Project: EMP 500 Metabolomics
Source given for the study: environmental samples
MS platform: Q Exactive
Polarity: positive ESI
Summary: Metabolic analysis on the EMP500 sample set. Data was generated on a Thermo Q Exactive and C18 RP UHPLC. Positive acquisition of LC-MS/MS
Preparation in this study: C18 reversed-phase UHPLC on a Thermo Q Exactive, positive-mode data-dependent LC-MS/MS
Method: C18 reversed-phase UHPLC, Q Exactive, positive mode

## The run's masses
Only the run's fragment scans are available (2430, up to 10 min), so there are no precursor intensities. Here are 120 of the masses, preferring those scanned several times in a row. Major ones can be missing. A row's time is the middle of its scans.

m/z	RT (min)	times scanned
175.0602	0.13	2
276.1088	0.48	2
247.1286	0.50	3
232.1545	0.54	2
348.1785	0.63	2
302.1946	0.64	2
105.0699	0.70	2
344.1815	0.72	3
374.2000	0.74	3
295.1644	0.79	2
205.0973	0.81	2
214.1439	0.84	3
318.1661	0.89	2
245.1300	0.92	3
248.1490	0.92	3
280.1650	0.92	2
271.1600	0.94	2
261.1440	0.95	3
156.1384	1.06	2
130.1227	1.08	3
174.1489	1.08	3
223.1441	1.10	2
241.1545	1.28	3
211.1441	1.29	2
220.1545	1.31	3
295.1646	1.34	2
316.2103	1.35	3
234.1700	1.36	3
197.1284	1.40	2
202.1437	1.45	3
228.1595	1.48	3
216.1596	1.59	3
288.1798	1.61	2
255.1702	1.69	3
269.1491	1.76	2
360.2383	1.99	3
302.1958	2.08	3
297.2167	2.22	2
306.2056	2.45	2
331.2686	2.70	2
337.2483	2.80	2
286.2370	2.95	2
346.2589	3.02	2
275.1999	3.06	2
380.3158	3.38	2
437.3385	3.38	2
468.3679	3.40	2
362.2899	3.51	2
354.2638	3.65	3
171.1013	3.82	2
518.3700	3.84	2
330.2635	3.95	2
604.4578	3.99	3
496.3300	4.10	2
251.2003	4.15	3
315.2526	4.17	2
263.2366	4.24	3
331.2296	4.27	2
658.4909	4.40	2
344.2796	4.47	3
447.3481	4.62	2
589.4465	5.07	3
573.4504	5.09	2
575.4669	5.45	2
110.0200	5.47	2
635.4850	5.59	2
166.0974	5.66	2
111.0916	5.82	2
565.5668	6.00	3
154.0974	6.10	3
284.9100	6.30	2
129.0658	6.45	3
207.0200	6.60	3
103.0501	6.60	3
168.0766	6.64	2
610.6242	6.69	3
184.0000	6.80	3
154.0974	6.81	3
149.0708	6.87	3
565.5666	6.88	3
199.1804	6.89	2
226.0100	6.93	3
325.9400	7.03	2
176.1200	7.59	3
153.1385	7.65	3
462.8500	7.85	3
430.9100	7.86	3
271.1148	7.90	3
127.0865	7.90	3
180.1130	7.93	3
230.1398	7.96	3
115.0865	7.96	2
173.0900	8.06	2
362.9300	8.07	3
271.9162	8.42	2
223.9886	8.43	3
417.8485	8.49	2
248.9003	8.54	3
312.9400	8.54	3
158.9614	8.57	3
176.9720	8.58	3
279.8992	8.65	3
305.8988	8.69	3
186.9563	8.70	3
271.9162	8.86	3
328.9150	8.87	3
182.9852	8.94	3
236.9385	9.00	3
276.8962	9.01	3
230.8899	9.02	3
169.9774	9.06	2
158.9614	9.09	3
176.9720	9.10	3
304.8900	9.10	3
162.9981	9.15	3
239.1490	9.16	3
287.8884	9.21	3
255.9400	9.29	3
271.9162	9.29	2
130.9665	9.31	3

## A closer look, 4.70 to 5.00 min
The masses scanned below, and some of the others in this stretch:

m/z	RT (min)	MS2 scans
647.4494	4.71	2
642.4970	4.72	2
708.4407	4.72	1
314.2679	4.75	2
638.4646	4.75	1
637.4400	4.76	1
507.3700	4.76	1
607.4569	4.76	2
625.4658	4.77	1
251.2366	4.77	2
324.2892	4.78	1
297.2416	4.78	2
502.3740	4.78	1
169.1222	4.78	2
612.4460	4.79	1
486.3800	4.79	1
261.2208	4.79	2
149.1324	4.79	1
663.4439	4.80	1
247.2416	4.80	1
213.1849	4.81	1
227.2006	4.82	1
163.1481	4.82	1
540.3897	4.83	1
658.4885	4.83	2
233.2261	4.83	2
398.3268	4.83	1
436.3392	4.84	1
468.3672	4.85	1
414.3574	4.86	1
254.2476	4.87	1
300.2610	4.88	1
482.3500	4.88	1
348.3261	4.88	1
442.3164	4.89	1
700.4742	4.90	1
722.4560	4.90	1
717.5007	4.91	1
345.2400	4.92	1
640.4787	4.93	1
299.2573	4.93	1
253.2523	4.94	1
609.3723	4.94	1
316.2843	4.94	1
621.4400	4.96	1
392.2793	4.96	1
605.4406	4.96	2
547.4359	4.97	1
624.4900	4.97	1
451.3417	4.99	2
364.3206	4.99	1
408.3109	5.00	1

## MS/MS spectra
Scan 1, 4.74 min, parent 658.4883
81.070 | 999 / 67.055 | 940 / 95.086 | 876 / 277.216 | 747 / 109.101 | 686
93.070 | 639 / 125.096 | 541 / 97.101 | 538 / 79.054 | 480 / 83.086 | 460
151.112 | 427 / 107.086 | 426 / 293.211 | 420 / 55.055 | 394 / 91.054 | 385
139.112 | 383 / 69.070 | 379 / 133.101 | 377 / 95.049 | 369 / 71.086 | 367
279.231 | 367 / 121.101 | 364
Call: C36H68NO9+; most likely C36H64O9 as [M+NH4]+. No structure assigned. Another ion of the same compound would help confirm this.
Fragment ions:
  m/z 293.211 C18H29O3+
  m/z 279.231 C18H31O2+
  m/z 277.216 C18H29O2+
  m/z 151.112 C10H15O+
  m/z 139.112 C9H15O+
  m/z 133.101 C10H13+
  m/z 125.096 C8H13O+
  m/z 109.101 C8H13+
  m/z 107.086 C8H11+
  m/z 97.101 C7H13+
  m/z 95.086 C7H11+
  m/z 95.049 C6H7O+
  m/z 93.070 C7H9+
  m/z 91.054 C7H7+
  m/z 83.086 C6H11+
  m/z 81.070 C6H9+
  m/z 79.054 C6H7+
  m/z 71.086 C5H11+
  m/z 69.070 C5H9+
  m/z 67.055 C5H7+
  m/z 55.055 C4H7+

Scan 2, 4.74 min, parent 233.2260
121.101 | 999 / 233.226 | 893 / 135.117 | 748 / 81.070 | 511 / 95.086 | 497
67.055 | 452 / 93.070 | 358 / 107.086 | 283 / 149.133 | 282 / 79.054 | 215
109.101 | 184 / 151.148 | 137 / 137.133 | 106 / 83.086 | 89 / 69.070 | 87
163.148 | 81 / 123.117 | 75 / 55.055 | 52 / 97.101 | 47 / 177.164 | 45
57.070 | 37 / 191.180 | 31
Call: Ion formula C17H29+; adduct and structure open.
Fragment ions:
  m/z 233.226 C17H29+ precursor
  m/z 177.164 C13H21+
  m/z 163.148 C12H19+
  m/z 151.148 C11H19+
  m/z 149.133 C11H17+
  m/z 137.133 C10H17+
  m/z 135.117 C10H15+
  m/z 123.117 C9H15+
  m/z 109.101 C8H13+
  m/z 107.086 C8H11+
  m/z 97.101 C7H13+
  m/z 95.086 C7H11+
  m/z 93.070 C7H9+
  m/z 83.086 C6H11+
  m/z 81.070 C6H9+
  m/z 79.054 C6H7+
  m/z 69.070 C5H9+
  m/z 67.055 C5H7+
  m/z 55.055 C4H7+

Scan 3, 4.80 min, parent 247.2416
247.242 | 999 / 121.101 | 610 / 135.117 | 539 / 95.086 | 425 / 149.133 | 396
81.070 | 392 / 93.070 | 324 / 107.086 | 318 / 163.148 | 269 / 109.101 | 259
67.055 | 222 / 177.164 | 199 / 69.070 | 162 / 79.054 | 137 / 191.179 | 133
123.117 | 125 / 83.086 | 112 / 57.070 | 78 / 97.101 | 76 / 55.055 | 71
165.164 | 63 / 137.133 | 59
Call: Ion formula C18H31+; adduct and structure open.
Fragment ions:
  m/z 247.242 C18H31+ precursor
  m/z 191.179 C14H23+
  m/z 177.164 C13H21+
  m/z 165.164 C12H21+
  m/z 163.148 C12H19+
  m/z 149.133 C11H17+
  m/z 137.133 C10H17+
  m/z 135.117 C10H15+
  m/z 123.117 C9H15+
  m/z 109.101 C8H13+
  m/z 107.086 C8H11+
  m/z 97.101 C7H13+
  m/z 95.086 C7H11+
  m/z 93.070 C7H9+
  m/z 83.086 C6H11+
  m/z 81.070 C6H9+
  m/z 79.054 C6H7+
  m/z 69.070 C5H9+
  m/z 67.055 C5H7+
  m/z 57.070 C4H9+
  m/z 55.055 C4H7+

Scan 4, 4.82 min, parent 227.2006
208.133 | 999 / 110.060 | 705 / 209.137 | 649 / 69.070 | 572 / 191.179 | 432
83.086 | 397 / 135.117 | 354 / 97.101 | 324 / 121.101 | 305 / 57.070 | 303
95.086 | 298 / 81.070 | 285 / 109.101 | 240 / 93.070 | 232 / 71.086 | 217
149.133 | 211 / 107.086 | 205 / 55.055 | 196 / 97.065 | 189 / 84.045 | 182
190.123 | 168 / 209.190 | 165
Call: Ion formula C14H27O2+; adduct and structure open.
Fragment ions:
  m/z 209.190 C14H25O+
  m/z 191.179 C14H23+
  m/z 149.133 C11H17+
  m/z 109.101 C8H13+
  m/z 107.086 C8H11+
  m/z 97.101 C7H13+
  m/z 97.065 C6H9O+
  m/z 95.086 C7H11+
  m/z 93.070 C7H9+
  m/z 83.086 C6H11+
  m/z 81.070 C6H9+
  m/z 71.086 C5H11+
  m/z 69.070 C5H9+
  m/z 57.070 C4H9+
  m/z 55.055 C4H7+

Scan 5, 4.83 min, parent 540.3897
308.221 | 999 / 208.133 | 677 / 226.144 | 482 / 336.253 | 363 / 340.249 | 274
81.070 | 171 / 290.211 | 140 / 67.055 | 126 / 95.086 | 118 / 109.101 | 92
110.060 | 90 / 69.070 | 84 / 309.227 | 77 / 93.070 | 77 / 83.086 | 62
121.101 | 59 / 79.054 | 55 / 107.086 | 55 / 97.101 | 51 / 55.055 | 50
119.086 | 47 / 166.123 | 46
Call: Ion formula probably C30H54NO7+.
Fragment ions:
  m/z 340.249 C19H34NO4+
  m/z 336.253 C20H34NO3+
  m/z 308.221 C18H30NO3+
  m/z 290.211 C18H28NO2+
  m/z 226.144 C12H20NO3+
  m/z 208.133 C12H18NO2+
  m/z 166.123 C10H16NO+
  m/z 119.086 C9H11+
  m/z 110.060 C6H8NO+
  m/z 109.101 C8H13+
  m/z 107.086 C8H11+
  m/z 97.101 C7H13+
  m/z 95.086 C7H11+
  m/z 93.070 C7H9+
  m/z 83.086 C6H11+
  m/z 81.070 C6H9+
  m/z 79.054 C6H7+
  m/z 69.070 C5H9+
  m/z 67.055 C5H7+
  m/z 55.055 C4H7+

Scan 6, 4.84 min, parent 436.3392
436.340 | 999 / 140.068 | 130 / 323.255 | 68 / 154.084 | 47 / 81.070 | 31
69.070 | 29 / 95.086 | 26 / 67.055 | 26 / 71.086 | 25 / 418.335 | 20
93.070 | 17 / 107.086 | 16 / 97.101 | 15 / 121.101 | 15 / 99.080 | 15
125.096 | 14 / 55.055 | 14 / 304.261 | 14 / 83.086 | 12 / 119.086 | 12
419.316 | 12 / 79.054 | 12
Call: Fragments with one fitting formula: 119.086 C9H11+, 107.086 C8H11+, 97.101 C7H13+, 95.086 C7H11+, 93.070 C7H9+, 83.086 C6H11+, 81.070 C6H9+, 79.054 C6H7+, 71.086 C5H11+, 69.070 C5H9+, 67.055 C5H7+, 55.055 C4H7+. Formula: undetermined. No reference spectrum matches.

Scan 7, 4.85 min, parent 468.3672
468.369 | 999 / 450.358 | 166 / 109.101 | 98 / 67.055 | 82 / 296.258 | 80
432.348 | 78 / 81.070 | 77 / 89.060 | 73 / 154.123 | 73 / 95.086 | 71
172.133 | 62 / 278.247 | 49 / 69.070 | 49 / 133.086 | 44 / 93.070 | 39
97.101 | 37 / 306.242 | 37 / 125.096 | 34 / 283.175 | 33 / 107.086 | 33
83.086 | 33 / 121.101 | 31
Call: Ion formula probably C27H50NO5+. This scan alone may not settle the call.
Fragment ions:
  m/z 468.369 C27H50NO5+ precursor
  m/z 450.358 C27H48NO4+
  m/z 432.348 C27H46NO3+
  m/z 306.242 C19H32NO2+
  m/z 296.258 C18H34NO2+
  m/z 278.247 C18H32NO+
  m/z 172.133 C9H18NO2+
  m/z 154.123 C9H16NO+
  m/z 125.096 C8H13O+
  m/z 109.101 C8H13+
  m/z 107.086 C8H11+
  m/z 97.101 C7H13+
  m/z 95.086 C7H11+
  m/z 93.070 C7H9+
  m/z 83.086 C6H11+
  m/z 81.070 C6H9+
  m/z 69.070 C5H9+
  m/z 67.055 C5H7+

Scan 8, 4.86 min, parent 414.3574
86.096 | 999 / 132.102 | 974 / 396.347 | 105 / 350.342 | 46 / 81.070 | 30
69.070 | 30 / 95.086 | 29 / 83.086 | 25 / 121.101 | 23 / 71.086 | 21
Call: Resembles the [M+H]+ spectrum of 3-hydroxyhexadecanoyl leucine (CCCCCCCCCCCCCC(O)CC(=O)NC(CC(C)C)C(=O)O, m/z 386.3265); the precursor differs by +C2H4. Ion C24H48NO4+, neutral C24H47NO4. Most simply C2H4 more (chain two carbons longer, or two methyls), position undetermined.
Fragment ions:
  m/z 396.347 C24H46NO3+
  m/z 350.342 C23H44NO+
  m/z 132.102 C6H14NO2+
  m/z 95.086 C7H11+
  m/z 86.096 C5H12N+
  m/z 83.086 C6H11+
  m/z 81.070 C6H9+
  m/z 71.086 C5H11+
  m/z 69.070 C5H9+

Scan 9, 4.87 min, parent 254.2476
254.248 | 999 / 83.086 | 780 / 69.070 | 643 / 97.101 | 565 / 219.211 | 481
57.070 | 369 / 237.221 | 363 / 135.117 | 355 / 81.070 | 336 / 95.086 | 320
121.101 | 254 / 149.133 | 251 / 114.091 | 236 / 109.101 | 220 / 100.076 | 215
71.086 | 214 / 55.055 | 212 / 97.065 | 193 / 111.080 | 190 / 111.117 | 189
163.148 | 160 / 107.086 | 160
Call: C16H32NO+; most likely C16H31NO as [M+H]+. No structure assigned. Class: Fatty Acyls.
Fragment ions:
  m/z 254.248 C16H32NO+ precursor
  m/z 237.221 C16H29O+
  m/z 219.211 C16H27+
  m/z 135.117 C10H15+
  m/z 114.091 C6H12NO+
  m/z 111.117 C8H15+
  m/z 111.080 C7H11O+
  m/z 109.101 C8H13+
  m/z 107.086 C8H11+
  m/z 100.076 C5H10NO+
  m/z 97.101 C7H13+
  m/z 97.065 C6H9O+
  m/z 95.086 C7H11+
  m/z 83.086 C6H11+
  m/z 81.070 C6H9+
  m/z 71.086 C5H11+
  m/z 69.070 C5H9+
  m/z 57.070 C4H9+
  m/z 55.055 C4H7+

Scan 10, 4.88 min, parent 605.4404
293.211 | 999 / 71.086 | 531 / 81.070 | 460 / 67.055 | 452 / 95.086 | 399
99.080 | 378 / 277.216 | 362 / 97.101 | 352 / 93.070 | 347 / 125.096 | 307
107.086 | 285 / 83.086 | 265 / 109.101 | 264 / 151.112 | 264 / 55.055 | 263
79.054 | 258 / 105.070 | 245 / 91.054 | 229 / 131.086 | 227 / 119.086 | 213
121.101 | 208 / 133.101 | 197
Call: Ion formula C36H61O7+; adduct and structure open.
Fragment ions:
  m/z 293.211 C18H29O3+
  m/z 277.216 C18H29O2+
  m/z 151.112 C10H15O+
  m/z 133.101 C10H13+
  m/z 131.086 C10H11+
  m/z 125.096 C8H13O+
  m/z 119.086 C9H11+
  m/z 109.101 C8H13+
  m/z 107.086 C8H11+
  m/z 105.070 C8H9+
  m/z 99.080 C6H11O+
  m/z 97.101 C7H13+
  m/z 95.086 C7H11+
  m/z 93.070 C7H9+
  m/z 91.054 C7H7+
  m/z 83.086 C6H11+
  m/z 81.070 C6H9+
  m/z 79.054 C6H7+
  m/z 71.086 C5H11+
  m/z 67.055 C5H7+
  m/z 55.055 C4H7+

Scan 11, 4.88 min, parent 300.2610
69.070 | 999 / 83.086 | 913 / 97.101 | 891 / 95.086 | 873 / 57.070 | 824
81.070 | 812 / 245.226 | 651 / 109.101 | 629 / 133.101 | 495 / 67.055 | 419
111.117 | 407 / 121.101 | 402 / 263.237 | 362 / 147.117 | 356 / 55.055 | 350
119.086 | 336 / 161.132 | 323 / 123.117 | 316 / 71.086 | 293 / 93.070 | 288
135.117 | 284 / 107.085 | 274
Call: C18H35O3+; most likely C18H34O3 as [M+H]+. No structure assigned. Class: Fatty Acyls. The selected precursor is its M+1 isotope peak.

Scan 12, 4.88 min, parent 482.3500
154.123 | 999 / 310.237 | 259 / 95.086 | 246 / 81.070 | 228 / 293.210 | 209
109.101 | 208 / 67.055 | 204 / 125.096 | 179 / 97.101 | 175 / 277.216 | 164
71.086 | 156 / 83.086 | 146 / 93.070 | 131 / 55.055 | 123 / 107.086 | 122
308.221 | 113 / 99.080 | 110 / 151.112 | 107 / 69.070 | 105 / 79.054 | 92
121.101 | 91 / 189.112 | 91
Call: Ion formula probably C27H48NO6+. This scan alone may not settle the call.
Fragment ions:
  m/z 310.237 C18H32NO3+
  m/z 308.221 C18H30NO3+
  m/z 293.210 C18H29O3+
  m/z 277.216 C18H29O2+
  m/z 189.112 C9H17O4+
  m/z 154.123 C9H16NO+
  m/z 151.112 C10H15O+
  m/z 125.096 C8H13O+
  m/z 109.101 C8H13+
  m/z 107.086 C8H11+
  m/z 99.080 C6H11O+
  m/z 97.101 C7H13+
  m/z 95.086 C7H11+
  m/z 93.070 C7H9+
  m/z 83.086 C6H11+
  m/z 81.070 C6H9+
  m/z 79.054 C6H7+
  m/z 71.086 C5H11+
  m/z 69.070 C5H9+
  m/z 67.055 C5H7+
  m/z 55.055 C4H7+

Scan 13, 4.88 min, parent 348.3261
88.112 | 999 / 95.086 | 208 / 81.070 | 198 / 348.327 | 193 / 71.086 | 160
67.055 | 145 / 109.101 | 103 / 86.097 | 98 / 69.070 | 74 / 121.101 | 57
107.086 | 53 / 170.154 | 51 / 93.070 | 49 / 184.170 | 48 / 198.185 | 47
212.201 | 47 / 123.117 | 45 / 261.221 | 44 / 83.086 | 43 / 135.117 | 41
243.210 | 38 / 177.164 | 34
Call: Ion formula C23H42NO+; adduct and structure open. Class: Fatty Acyls.
Fragment ions:
  m/z 348.327 C23H42NO+ precursor
  m/z 261.221 C18H29O+
  m/z 212.201 C13H26NO+
  m/z 198.185 C12H24NO+
  m/z 184.170 C11H22NO+
  m/z 170.154 C10H20NO+
  m/z 135.117 C10H15+
  m/z 123.117 C9H15+
  m/z 109.101 C8H13+
  m/z 107.086 C8H11+
  m/z 95.086 C7H11+
  m/z 93.070 C7H9+
  m/z 88.112 C5H14N+
  m/z 86.097 C5H12N+
  m/z 83.086 C6H11+
  m/z 81.070 C6H9+
  m/z 71.086 C5H11+
  m/z 69.070 C5H9+
  m/z 67.055 C5H7+

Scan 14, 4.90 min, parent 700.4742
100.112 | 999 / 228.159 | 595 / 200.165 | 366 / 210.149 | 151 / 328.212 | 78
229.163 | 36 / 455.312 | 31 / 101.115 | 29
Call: C36H66N3O10+; most likely C36H65N3O10 as [M+H]+. No structure assigned. Class: Peptidomimetics.
Fragment ions:
  m/z 328.212 C17H30NO5+
  m/z 228.159 C12H22NO3+
  m/z 210.149 C12H20NO2+
  m/z 200.165 C11H22NO2+
  m/z 100.112 C6H14N+

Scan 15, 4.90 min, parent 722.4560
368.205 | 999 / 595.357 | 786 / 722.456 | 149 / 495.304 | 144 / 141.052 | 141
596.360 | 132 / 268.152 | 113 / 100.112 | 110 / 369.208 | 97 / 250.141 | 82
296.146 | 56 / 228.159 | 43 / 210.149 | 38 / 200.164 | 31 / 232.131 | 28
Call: Appears at about the same time as scan 14, and together they fit one molecule, C36H65N3O10, as [M+H]+ there and [M+Na]+ here. The ion is then C36H65N3NaO10+.
Fragment ions:
  m/z 722.456 C36H65N3NaO10+ precursor
  m/z 228.159 C12H22NO3+
  m/z 141.052 C5H10NaO3+
  m/z 100.112 C6H14N+

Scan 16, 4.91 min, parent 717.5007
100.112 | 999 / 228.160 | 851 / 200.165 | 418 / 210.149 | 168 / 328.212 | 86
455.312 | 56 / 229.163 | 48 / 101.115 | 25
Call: Comes out with scan 14, and the two masses fit one molecule, C36H65N3O10, as [M+H]+ there and [M+NH4]+ here. The ion is then C36H69N4O10+.
Fragment ions:
  m/z 455.312 C24H43N2O6+
  m/z 328.212 C17H30NO5+
  m/z 228.160 C12H22NO3+
  m/z 210.149 C12H20NO2+
  m/z 200.165 C11H22NO2+
  m/z 100.112 C6H14N+

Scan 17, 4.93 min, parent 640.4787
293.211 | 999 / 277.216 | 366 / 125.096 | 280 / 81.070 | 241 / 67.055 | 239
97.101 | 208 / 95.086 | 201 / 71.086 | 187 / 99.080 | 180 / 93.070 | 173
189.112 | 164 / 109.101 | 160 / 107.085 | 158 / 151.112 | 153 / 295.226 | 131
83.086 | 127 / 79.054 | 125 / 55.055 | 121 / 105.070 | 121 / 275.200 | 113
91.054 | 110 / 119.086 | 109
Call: C36H66NO8+; most likely C36H62O8 as [M+NH4]+. No structure assigned.
Fragment ions:
  m/z 295.226 C18H31O3+
  m/z 293.211 C18H29O3+
  m/z 277.216 C18H29O2+
  m/z 275.200 C18H27O2+
  m/z 189.112 C9H17O4+
  m/z 151.112 C10H15O+
  m/z 125.096 C8H13O+
  m/z 119.086 C9H11+
  m/z 109.101 C8H13+
  m/z 107.085 C8H11+
  m/z 105.070 C8H9+
  m/z 99.080 C6H11O+
  m/z 97.101 C7H13+
  m/z 95.086 C7H11+
  m/z 93.070 C7H9+
  m/z 91.054 C7H7+
  m/z 83.086 C6H11+
  m/z 81.070 C6H9+
  m/z 79.054 C6H7+
  m/z 71.086 C5H11+
  m/z 67.055 C5H7+
  m/z 55.055 C4H7+

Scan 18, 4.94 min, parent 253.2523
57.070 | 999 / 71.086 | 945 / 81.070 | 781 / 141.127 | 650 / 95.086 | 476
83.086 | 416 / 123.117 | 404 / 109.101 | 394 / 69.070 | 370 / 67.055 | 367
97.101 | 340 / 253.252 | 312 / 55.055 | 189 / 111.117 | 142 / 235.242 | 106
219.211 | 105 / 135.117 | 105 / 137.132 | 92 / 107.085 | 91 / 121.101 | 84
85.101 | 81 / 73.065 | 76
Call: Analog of FA 18:1; mass difference -30.0106, -CH2O. Likely C17H32O, observed as [M+H]+. Treat the relationship as a lead only.
Fragment ions:
  m/z 253.252 C17H33O+ precursor
  m/z 235.242 C17H31+
  m/z 219.211 C16H27+
  m/z 141.127 C9H17O+
  m/z 137.132 C10H17+
  m/z 135.117 C10H15+
  m/z 123.117 C9H15+
  m/z 111.117 C8H15+
  m/z 109.101 C8H13+
  m/z 107.085 C8H11+
  m/z 97.101 C7H13+
  m/z 95.086 C7H11+
  m/z 85.101 C6H13+
  m/z 83.086 C6H11+
  m/z 81.070 C6H9+
  m/z 71.086 C5H11+
  m/z 69.070 C5H9+
  m/z 67.055 C5H7+
  m/z 57.070 C4H9+
  m/z 55.055 C4H7+

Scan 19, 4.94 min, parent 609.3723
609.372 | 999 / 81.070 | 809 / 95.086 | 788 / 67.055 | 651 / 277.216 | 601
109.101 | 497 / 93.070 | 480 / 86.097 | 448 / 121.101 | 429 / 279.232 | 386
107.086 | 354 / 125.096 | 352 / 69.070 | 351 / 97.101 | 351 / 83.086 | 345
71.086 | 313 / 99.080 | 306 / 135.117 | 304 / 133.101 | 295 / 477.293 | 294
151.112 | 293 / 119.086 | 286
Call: Fragments with one fitting formula: 151.112 C10H15O+, 135.117 C10H15+, 133.101 C10H13+, 119.086 C9H11+, 109.101 C8H13+, 107.086 C8H11+, 97.101 C7H13+, 95.086 C7H11+, 93.070 C7H9+, 86.097 C5H12N+, 83.086 C6H11+, 81.070 C6H9+, 71.086 C5H11+, 69.070 C5H9+, 67.055 C5H7+. Formula: undetermined. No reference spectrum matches.

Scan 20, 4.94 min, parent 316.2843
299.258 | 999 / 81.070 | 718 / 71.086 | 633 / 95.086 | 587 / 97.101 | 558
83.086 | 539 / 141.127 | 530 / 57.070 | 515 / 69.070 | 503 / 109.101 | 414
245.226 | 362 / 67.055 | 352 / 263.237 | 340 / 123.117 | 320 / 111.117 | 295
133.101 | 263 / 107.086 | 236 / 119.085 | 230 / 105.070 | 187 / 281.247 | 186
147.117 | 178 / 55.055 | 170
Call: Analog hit: Neodihydroprotolichesterinic acid | CC1C(=O)OC(CCCCCCCCCC(C)(C)C)C1C(=O)O | [M+NH4]+ | delta -27.9949 | -CO. Ion C18H38NO3+, neutral C18H34O3. Treat the relationship as a lead only.
Fragment ions:
  m/z 299.258 C18H35O3+
  m/z 281.247 C18H33O2+
  m/z 263.237 C18H31O+
  m/z 245.226 C18H29+
  m/z 147.117 C11H15+
  m/z 133.101 C10H13+
  m/z 123.117 C9H15+
  m/z 119.085 C9H11+
  m/z 111.117 C8H15+
  m/z 109.101 C8H13+
  m/z 107.086 C8H11+
  m/z 105.070 C8H9+
  m/z 97.101 C7H13+
  m/z 95.086 C7H11+
  m/z 83.086 C6H11+
  m/z 81.070 C6H9+
  m/z 71.086 C5H11+
  m/z 69.070 C5H9+
  m/z 67.055 C5H7+
  m/z 57.070 C4H9+
  m/z 55.055 C4H7+

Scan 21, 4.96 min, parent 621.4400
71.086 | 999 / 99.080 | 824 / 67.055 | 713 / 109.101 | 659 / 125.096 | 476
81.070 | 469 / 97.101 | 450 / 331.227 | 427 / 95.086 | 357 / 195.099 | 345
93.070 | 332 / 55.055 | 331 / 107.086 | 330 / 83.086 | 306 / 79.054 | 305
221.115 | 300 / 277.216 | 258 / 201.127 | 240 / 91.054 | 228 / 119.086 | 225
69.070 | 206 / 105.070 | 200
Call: Ion formula probably C36H61O8+.
Fragment ions:
  m/z 331.227 C21H31O3+
  m/z 277.216 C18H29O2+
  m/z 201.127 C14H17O+
  m/z 125.096 C8H13O+
  m/z 119.086 C9H11+
  m/z 109.101 C8H13+
  m/z 107.086 C8H11+
  m/z 105.070 C8H9+
  m/z 99.080 C6H11O+
  m/z 97.101 C7H13+
  m/z 95.086 C7H11+
  m/z 93.070 C7H9+
  m/z 91.054 C7H7+
  m/z 83.086 C6H11+
  m/z 81.070 C6H9+
  m/z 79.054 C6H7+
  m/z 71.086 C5H11+
  m/z 69.070 C5H9+
  m/z 67.055 C5H7+
  m/z 55.055 C4H7+

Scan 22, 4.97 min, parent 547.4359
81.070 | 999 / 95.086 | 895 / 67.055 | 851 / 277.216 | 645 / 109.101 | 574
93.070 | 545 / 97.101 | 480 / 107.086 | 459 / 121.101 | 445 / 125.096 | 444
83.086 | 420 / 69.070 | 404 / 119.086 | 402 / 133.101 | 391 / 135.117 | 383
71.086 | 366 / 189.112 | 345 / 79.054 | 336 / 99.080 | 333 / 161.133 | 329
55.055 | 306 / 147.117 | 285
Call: Ranked ion formulas (unconfirmed): C34H59O5+ 0.84. Assuming C34H59O5+: fragments: 277.216 C18H29O2+, 189.112 C9H17O4+, 161.133 C12H17+, 147.117 C11H15+, 135.117 C10H15+, 133.101 C10H13+, 125.096 C8H13O+, 119.086 C9H11+, 109.101 C8H13+, 107.086 C8H11+, 99.080 C6H11O+, 97.101 C7H13+, 95.086 C7H11+, 93.070 C7H9+, 83.086 C6H11+, 81.070 C6H9+, 79.054 C6H7+, 71.086 C5H11+, 69.070 C5H9+, 67.055 C5H7+, 55.055 C4H7+. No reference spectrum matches.

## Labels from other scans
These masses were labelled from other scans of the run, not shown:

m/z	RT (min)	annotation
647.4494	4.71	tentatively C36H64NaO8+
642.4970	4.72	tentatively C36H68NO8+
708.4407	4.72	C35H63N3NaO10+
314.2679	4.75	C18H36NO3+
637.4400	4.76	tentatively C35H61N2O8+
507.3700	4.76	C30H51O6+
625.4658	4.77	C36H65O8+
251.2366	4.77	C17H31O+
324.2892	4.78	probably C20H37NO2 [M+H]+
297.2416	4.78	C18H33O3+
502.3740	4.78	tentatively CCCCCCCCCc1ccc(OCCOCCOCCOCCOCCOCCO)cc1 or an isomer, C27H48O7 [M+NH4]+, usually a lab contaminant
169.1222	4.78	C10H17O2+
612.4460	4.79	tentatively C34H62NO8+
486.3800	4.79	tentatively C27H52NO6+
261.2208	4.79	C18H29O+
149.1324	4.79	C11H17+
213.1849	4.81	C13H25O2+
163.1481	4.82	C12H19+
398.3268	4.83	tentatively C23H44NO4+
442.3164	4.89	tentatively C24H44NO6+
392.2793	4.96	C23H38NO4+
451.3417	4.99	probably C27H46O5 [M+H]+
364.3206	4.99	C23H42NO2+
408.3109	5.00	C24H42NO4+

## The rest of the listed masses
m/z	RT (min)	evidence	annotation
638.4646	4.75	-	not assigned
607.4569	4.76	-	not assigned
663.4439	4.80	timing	probably [M+Na]+ of the molecule that gives 658.4885 (C36H64O9)
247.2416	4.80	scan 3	C18H31+
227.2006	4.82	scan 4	C14H27O2+
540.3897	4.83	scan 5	tentatively C30H54NO7+
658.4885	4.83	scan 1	probably C36H64O9 [M+NH4]+
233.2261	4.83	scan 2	C17H29+
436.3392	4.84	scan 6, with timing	probably [M+Na]+ of the molecule that gives 414.3574 (C24H47NO4)
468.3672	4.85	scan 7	tentatively C27H50NO5+
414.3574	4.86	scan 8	probably C24H47NO4 [M+H]+
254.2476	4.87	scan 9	probably C16H31NO [M+H]+
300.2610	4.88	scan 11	perhaps an isotope peak of C18H35O3+
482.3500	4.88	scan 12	tentatively C27H48NO6+
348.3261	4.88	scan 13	C23H42NO+
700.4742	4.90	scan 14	probably C36H65N3O10 [M+H]+
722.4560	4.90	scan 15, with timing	probably [M+Na]+ of the molecule that gives 700.4742 (C36H65N3O10)
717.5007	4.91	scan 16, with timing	probably [M+NH4]+ of the molecule that gives 700.4742 (C36H65N3O10)
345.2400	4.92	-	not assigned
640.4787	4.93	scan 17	probably C36H62O8 [M+NH4]+
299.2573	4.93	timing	probably [M+H]+ of the molecule that gives 316.2843 (C18H34O3)
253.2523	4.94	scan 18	probably C17H32O [M+H]+
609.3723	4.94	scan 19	not assigned
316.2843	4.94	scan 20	probably C18H34O3 [M+NH4]+
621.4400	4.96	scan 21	tentatively C36H61O8+
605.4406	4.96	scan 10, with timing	probably [M+H-H2O]+ of the molecule that gives 640.4787 (C36H62O8)
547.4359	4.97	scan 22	not assigned
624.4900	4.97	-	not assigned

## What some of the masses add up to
- At 4.83 min, 2 masses probably come from one molecule, C36H64O9: 658.4885 [M+NH4]+ and 663.4439 [M+Na]+.
- At 4.86 min, 2 masses probably come from one molecule, C24H47NO4: 414.3574 [M+H]+ and 436.3392 [M+Na]+.
- At 4.90 min, 3 masses probably come from one molecule, C36H65N3O10: 700.4742 [M+H]+, 722.4560 [M+Na]+ and 717.5007 [M+NH4]+.
- At 4.93 min, 2 masses probably come from one molecule, C36H62O8: 640.4787 [M+NH4]+ and 605.4406 [M+H-H2O]+.
- At 4.94 min, 2 masses probably come from one molecule, C18H34O3: 316.2843 [M+NH4]+ and 299.2573 [M+H]+.